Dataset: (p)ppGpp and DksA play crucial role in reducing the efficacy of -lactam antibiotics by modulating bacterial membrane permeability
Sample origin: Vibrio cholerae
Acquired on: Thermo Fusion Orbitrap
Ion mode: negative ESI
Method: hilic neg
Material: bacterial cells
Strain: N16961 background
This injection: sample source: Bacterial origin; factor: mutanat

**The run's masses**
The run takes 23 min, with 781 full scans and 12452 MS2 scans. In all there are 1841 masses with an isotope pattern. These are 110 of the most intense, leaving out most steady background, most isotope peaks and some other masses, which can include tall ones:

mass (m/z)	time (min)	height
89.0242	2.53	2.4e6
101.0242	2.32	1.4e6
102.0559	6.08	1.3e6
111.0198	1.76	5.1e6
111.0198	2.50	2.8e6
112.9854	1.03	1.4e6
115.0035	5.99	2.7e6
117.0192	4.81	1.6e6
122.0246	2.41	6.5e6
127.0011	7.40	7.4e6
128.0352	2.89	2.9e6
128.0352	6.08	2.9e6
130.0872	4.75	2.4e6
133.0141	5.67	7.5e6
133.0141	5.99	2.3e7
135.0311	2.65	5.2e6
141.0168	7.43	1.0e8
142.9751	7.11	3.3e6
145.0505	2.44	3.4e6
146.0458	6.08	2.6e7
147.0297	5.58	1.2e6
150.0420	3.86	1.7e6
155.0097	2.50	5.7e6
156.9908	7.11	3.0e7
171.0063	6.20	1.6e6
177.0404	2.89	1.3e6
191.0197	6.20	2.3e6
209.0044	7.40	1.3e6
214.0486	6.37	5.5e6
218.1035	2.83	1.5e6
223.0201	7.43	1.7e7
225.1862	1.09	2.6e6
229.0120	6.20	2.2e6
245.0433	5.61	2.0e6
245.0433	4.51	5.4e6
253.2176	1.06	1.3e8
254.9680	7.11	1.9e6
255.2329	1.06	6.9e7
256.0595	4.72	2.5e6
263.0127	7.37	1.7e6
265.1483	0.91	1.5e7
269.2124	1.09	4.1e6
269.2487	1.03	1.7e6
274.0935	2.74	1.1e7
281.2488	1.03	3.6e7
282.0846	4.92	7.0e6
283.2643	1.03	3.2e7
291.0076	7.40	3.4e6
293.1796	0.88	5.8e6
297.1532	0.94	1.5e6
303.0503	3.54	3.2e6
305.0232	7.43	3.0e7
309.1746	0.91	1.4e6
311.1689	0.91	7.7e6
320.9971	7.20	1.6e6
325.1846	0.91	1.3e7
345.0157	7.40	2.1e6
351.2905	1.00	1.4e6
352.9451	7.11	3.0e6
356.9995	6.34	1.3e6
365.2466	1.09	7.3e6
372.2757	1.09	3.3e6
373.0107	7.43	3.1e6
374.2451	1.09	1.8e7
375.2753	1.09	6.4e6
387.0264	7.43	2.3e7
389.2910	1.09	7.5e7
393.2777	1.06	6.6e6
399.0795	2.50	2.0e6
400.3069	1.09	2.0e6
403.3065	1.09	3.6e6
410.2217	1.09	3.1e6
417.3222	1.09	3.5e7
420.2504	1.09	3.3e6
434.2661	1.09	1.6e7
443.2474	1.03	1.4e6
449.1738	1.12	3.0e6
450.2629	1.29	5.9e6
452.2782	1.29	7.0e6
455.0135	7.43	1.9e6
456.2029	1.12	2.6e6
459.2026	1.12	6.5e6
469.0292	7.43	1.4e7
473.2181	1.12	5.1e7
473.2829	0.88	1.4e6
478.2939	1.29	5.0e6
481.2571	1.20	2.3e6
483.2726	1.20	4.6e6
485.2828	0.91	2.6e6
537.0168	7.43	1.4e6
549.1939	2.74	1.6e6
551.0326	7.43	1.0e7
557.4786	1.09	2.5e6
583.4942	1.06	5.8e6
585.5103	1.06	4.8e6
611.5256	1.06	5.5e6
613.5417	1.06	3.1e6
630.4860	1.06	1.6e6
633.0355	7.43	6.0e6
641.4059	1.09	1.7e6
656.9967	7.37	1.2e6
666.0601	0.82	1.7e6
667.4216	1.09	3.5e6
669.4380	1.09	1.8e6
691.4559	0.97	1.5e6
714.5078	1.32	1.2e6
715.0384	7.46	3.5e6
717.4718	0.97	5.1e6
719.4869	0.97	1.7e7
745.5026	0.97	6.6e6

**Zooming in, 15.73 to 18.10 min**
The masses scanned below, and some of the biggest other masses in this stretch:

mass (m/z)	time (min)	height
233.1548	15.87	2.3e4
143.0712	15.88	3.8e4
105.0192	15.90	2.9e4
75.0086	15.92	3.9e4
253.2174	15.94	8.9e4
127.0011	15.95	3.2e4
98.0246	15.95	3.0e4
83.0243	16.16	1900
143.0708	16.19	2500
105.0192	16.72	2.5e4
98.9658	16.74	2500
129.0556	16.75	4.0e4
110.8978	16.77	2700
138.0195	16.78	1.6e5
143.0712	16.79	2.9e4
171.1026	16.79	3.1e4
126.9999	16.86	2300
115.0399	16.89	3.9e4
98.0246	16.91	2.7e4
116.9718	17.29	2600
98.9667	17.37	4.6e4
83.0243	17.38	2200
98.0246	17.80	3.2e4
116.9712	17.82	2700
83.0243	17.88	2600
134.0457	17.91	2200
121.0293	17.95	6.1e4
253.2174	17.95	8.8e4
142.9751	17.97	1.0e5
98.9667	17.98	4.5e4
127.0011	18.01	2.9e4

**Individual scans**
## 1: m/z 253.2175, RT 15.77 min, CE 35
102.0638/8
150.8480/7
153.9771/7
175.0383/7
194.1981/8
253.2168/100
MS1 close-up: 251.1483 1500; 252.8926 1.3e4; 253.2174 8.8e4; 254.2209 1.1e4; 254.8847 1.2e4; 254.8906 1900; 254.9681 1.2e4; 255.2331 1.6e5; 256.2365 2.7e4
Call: Ion formula probably C16H29O2-.

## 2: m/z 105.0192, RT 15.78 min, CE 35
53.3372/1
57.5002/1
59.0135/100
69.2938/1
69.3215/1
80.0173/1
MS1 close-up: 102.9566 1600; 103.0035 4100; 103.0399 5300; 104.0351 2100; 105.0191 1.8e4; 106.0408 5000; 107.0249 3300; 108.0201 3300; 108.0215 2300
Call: Composition C3H5O4-; not identified further. A better scan would help confirm this. Confidence 0.98.
Peak assignments: m/z 59.0135 C2H3O2- loss of CH2O2

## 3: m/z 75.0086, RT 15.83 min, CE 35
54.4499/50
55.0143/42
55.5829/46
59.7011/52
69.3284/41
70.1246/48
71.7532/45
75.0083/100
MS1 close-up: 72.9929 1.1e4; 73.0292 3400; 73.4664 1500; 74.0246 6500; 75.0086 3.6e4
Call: Composition C2H3O3-; not identified further. A better scan would help confirm this. Much of the strong signal is not assigned to this ion.

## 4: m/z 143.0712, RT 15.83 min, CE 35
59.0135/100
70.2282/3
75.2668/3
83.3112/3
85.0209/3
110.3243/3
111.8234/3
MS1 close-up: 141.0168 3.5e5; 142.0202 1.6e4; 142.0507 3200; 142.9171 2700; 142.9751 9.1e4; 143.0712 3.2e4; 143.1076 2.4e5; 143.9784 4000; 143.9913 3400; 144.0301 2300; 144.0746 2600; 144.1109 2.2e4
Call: C7H11O3-; most likely C7H12O3 as [M-H]-. No structure assigned. A better scan would help confirm this. Confidence 0.78. The spectrum may be mixed.
Peak assignments: m/z 59.0135 C2H3O2- loss of C5H8O

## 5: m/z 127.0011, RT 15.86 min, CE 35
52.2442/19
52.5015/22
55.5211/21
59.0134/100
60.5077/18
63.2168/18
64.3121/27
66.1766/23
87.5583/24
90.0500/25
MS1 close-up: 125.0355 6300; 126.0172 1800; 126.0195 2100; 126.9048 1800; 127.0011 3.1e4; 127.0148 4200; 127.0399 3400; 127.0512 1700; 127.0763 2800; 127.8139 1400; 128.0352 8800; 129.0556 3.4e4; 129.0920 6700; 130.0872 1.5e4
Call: Composition C3H4NaO4-; not identified further. Another ion of the same compound would help confirm this. Much of the strong signal is not assigned to this ion.

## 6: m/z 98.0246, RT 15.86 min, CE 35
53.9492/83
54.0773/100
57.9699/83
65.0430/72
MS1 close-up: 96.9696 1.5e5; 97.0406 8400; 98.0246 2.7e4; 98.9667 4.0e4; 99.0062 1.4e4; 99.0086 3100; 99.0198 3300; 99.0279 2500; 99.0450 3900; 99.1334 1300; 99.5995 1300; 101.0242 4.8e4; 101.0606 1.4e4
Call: Ion formula probably C4H4NO2-. Much of the strong signal is not assigned to this ion.

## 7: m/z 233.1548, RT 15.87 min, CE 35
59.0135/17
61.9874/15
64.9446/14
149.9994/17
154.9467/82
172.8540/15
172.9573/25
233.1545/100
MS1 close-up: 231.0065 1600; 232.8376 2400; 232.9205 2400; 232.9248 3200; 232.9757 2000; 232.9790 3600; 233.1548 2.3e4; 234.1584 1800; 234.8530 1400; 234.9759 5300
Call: Ion formula probably C15H21O2-. A better scan would help confirm this. Much of the strong signal is not assigned to this ion.

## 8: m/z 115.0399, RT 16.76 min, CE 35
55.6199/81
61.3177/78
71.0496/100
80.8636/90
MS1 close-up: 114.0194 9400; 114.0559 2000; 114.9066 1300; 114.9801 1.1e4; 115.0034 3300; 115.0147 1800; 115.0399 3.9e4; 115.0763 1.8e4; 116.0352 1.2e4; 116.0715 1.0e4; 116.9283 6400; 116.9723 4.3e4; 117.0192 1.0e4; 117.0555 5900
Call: Composition C5H7O3-; not identified further. A better scan would help confirm this. Much of the strong signal is not assigned to this ion.

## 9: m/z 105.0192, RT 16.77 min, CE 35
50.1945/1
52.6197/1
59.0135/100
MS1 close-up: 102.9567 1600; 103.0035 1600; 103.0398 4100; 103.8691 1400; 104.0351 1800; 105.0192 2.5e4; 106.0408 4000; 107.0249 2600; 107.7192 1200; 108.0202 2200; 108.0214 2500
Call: Composition C3H5O4-; not identified further. A better scan would help confirm this. Confidence 0.98.
Peak assignments: m/z 59.0135 C2H3O2- loss of CH2O2

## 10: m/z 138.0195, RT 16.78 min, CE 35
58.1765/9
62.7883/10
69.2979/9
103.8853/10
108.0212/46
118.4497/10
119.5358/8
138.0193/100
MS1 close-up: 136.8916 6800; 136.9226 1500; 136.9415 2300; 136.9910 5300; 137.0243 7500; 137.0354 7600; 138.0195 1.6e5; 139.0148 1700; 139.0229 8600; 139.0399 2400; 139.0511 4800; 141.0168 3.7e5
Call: Composition C6H4NO3-; not identified further. A better scan would help confirm this.

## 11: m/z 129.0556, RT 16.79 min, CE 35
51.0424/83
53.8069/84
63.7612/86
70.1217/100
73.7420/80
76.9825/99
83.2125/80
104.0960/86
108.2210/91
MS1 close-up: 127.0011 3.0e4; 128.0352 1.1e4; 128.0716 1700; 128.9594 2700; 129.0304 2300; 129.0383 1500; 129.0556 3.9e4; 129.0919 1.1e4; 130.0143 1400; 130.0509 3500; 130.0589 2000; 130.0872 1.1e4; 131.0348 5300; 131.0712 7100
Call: Ion formula probably C6H9O3-. Much of the strong signal is not assigned to this ion.

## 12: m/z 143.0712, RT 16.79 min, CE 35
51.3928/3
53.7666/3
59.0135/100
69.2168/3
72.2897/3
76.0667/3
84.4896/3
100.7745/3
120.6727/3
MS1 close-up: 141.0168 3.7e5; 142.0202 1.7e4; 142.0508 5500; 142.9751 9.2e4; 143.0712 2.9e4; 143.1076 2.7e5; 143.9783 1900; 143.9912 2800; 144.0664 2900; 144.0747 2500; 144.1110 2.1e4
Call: C7H11O3-; most likely C7H12O3 as [M-H]-. No structure assigned. A better scan would help confirm this. Confidence 0.83. The spectrum may be mixed.
Peak assignments: m/z 59.0135 C2H3O2- loss of C5H8O

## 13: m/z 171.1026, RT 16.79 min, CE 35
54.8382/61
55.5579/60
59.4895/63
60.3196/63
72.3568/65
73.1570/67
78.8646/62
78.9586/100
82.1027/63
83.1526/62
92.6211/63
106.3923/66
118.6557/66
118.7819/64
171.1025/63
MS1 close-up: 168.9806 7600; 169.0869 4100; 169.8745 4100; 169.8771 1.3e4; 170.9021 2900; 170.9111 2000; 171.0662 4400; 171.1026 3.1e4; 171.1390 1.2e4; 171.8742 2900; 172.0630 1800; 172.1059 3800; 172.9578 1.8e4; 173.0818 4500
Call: Ion formula probably C9H15O3-. A better scan would help confirm this. Much of the strong signal is not assigned to this ion.

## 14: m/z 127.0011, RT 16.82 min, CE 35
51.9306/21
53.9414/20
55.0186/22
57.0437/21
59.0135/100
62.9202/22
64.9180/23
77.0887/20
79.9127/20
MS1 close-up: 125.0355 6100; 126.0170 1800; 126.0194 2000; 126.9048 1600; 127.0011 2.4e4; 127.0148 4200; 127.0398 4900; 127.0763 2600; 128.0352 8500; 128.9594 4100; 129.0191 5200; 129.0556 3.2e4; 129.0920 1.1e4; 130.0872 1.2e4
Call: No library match. Formula: undetermined.

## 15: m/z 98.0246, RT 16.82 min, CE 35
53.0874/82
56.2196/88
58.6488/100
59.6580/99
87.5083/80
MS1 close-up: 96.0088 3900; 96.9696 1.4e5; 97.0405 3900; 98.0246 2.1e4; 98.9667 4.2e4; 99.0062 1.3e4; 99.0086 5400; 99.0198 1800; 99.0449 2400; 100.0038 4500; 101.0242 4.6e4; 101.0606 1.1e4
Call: Ion formula probably C4H4NO2-. A better scan would help confirm this. Much of the strong signal is not assigned to this ion.

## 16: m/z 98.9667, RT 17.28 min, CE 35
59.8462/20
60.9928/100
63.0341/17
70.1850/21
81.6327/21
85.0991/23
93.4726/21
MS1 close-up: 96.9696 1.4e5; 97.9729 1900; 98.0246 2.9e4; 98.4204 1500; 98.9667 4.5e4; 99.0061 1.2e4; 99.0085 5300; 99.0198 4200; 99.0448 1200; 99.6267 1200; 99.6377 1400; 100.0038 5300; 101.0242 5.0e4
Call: Ion formula probably CH2ClO3-. The selected precursor is its M+2 isotope peak.

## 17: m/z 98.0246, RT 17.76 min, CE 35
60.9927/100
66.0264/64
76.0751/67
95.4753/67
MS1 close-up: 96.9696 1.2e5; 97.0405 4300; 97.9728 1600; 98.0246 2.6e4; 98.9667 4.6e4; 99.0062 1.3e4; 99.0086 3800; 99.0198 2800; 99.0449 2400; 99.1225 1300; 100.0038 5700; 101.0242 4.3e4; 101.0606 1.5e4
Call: Ion formula probably C4H4NO2-. Much of the strong signal is not assigned to this ion.

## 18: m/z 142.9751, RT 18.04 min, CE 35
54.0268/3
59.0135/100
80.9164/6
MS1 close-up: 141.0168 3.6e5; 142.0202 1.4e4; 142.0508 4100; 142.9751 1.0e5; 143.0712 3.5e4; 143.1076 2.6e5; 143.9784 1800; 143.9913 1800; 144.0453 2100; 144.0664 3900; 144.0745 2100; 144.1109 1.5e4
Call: Ion formula probably C2H4ClO5-. Another ion of the same compound would help confirm this. Confidence 0.88. The spectrum may be mixed.

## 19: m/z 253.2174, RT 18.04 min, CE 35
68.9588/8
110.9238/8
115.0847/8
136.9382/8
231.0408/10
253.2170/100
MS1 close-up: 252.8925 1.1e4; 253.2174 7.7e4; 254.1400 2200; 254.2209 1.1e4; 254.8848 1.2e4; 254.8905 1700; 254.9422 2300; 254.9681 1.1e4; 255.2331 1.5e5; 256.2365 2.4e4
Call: Ion formula probably C16H29O2-.

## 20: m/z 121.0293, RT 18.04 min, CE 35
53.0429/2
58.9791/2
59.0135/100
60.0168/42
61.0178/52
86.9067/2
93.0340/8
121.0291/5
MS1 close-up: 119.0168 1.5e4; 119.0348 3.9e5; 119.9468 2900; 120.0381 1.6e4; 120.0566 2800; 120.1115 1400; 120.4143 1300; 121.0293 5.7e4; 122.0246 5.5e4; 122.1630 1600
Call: C7H5O2-; most likely C7H6O2 as [M-H]-. No structure assigned.

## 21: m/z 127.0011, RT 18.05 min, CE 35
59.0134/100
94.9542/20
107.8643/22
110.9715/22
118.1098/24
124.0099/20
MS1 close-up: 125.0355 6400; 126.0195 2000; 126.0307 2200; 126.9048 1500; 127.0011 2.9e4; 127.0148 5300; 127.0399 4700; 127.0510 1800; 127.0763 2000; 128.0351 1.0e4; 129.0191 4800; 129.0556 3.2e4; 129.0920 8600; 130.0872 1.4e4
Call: Composition C3H4NaO4-; not identified further. Another ion of the same compound would help confirm this. Much of the strong signal is not assigned to this ion.

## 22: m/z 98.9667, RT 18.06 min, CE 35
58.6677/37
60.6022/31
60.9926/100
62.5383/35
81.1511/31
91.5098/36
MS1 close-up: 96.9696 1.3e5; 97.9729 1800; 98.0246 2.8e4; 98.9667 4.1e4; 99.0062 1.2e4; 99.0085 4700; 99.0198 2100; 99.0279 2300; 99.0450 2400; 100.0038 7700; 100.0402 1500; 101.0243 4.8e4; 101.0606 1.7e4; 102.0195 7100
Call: Ion formula probably CH2ClO3-. The selected precursor is its M+2 isotope peak.

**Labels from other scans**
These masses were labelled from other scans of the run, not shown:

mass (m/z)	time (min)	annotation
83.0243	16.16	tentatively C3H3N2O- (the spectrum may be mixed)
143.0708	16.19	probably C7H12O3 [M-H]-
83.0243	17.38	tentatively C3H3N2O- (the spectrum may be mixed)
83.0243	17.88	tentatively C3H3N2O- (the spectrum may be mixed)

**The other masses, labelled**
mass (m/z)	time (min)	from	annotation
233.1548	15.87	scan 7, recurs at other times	tentatively C15H21O2- (the spectrum may be mixed) (perhaps background, or a peak's tail)
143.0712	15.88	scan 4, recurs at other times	probably C7H12O3 [M-H]- (the spectrum may be mixed) (perhaps background, or a peak's tail)
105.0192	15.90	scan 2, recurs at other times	probably C3H5O4- (perhaps background, or a peak's tail)
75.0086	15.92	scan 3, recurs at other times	probably C2H3O3- (the spectrum may be mixed) (perhaps background, or a peak's tail)
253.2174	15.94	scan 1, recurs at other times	tentatively C16H29O2- (perhaps background, or a peak's tail)
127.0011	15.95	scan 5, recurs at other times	probably C3H4NaO4- (the spectrum may be mixed) (perhaps background, or a peak's tail)
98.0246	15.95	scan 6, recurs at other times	tentatively C4H4NO2- (the spectrum may be mixed) (perhaps background, or a peak's tail)
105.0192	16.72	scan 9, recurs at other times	probably C3H5O4- (perhaps background, or a peak's tail)
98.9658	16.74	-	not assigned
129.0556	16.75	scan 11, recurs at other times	tentatively C6H9O3- (the spectrum may be mixed) (perhaps background, or a peak's tail)
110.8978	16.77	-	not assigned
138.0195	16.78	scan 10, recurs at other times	probably C6H4NO3- (perhaps background, or a peak's tail)
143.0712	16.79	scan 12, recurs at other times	probably C7H12O3 [M-H]- (the spectrum may be mixed) (perhaps background, or a peak's tail)
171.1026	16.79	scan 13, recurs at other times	tentatively C9H15O3- (the spectrum may be mixed) (perhaps background, or a peak's tail)
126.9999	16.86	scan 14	not assigned
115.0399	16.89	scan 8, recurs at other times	probably C5H7O3- (the spectrum may be mixed) (perhaps background, or a peak's tail)
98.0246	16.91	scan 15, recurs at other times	tentatively C4H4NO2- (the spectrum may be mixed) (perhaps background, or a peak's tail)
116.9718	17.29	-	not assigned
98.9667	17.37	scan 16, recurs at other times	perhaps an isotope peak of CH2ClO3- (perhaps background, or a peak's tail)
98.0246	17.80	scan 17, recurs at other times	tentatively C4H4NO2- (the spectrum may be mixed) (perhaps background, or a peak's tail)
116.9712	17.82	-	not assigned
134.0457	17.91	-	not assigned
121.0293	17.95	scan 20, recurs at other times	probably C7H6O2 [M-H]- (perhaps background, or a peak's tail)
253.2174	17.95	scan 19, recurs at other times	tentatively C16H29O2- (perhaps background, or a peak's tail)
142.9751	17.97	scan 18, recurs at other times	tentatively C2H4ClO5- (the spectrum may be mixed) (perhaps background, or a peak's tail)
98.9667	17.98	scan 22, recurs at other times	perhaps an isotope peak of CH2ClO3- (perhaps background, or a peak's tail)
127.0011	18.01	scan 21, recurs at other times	probably C3H4NaO4- (the spectrum may be mixed) (perhaps background, or a peak's tail)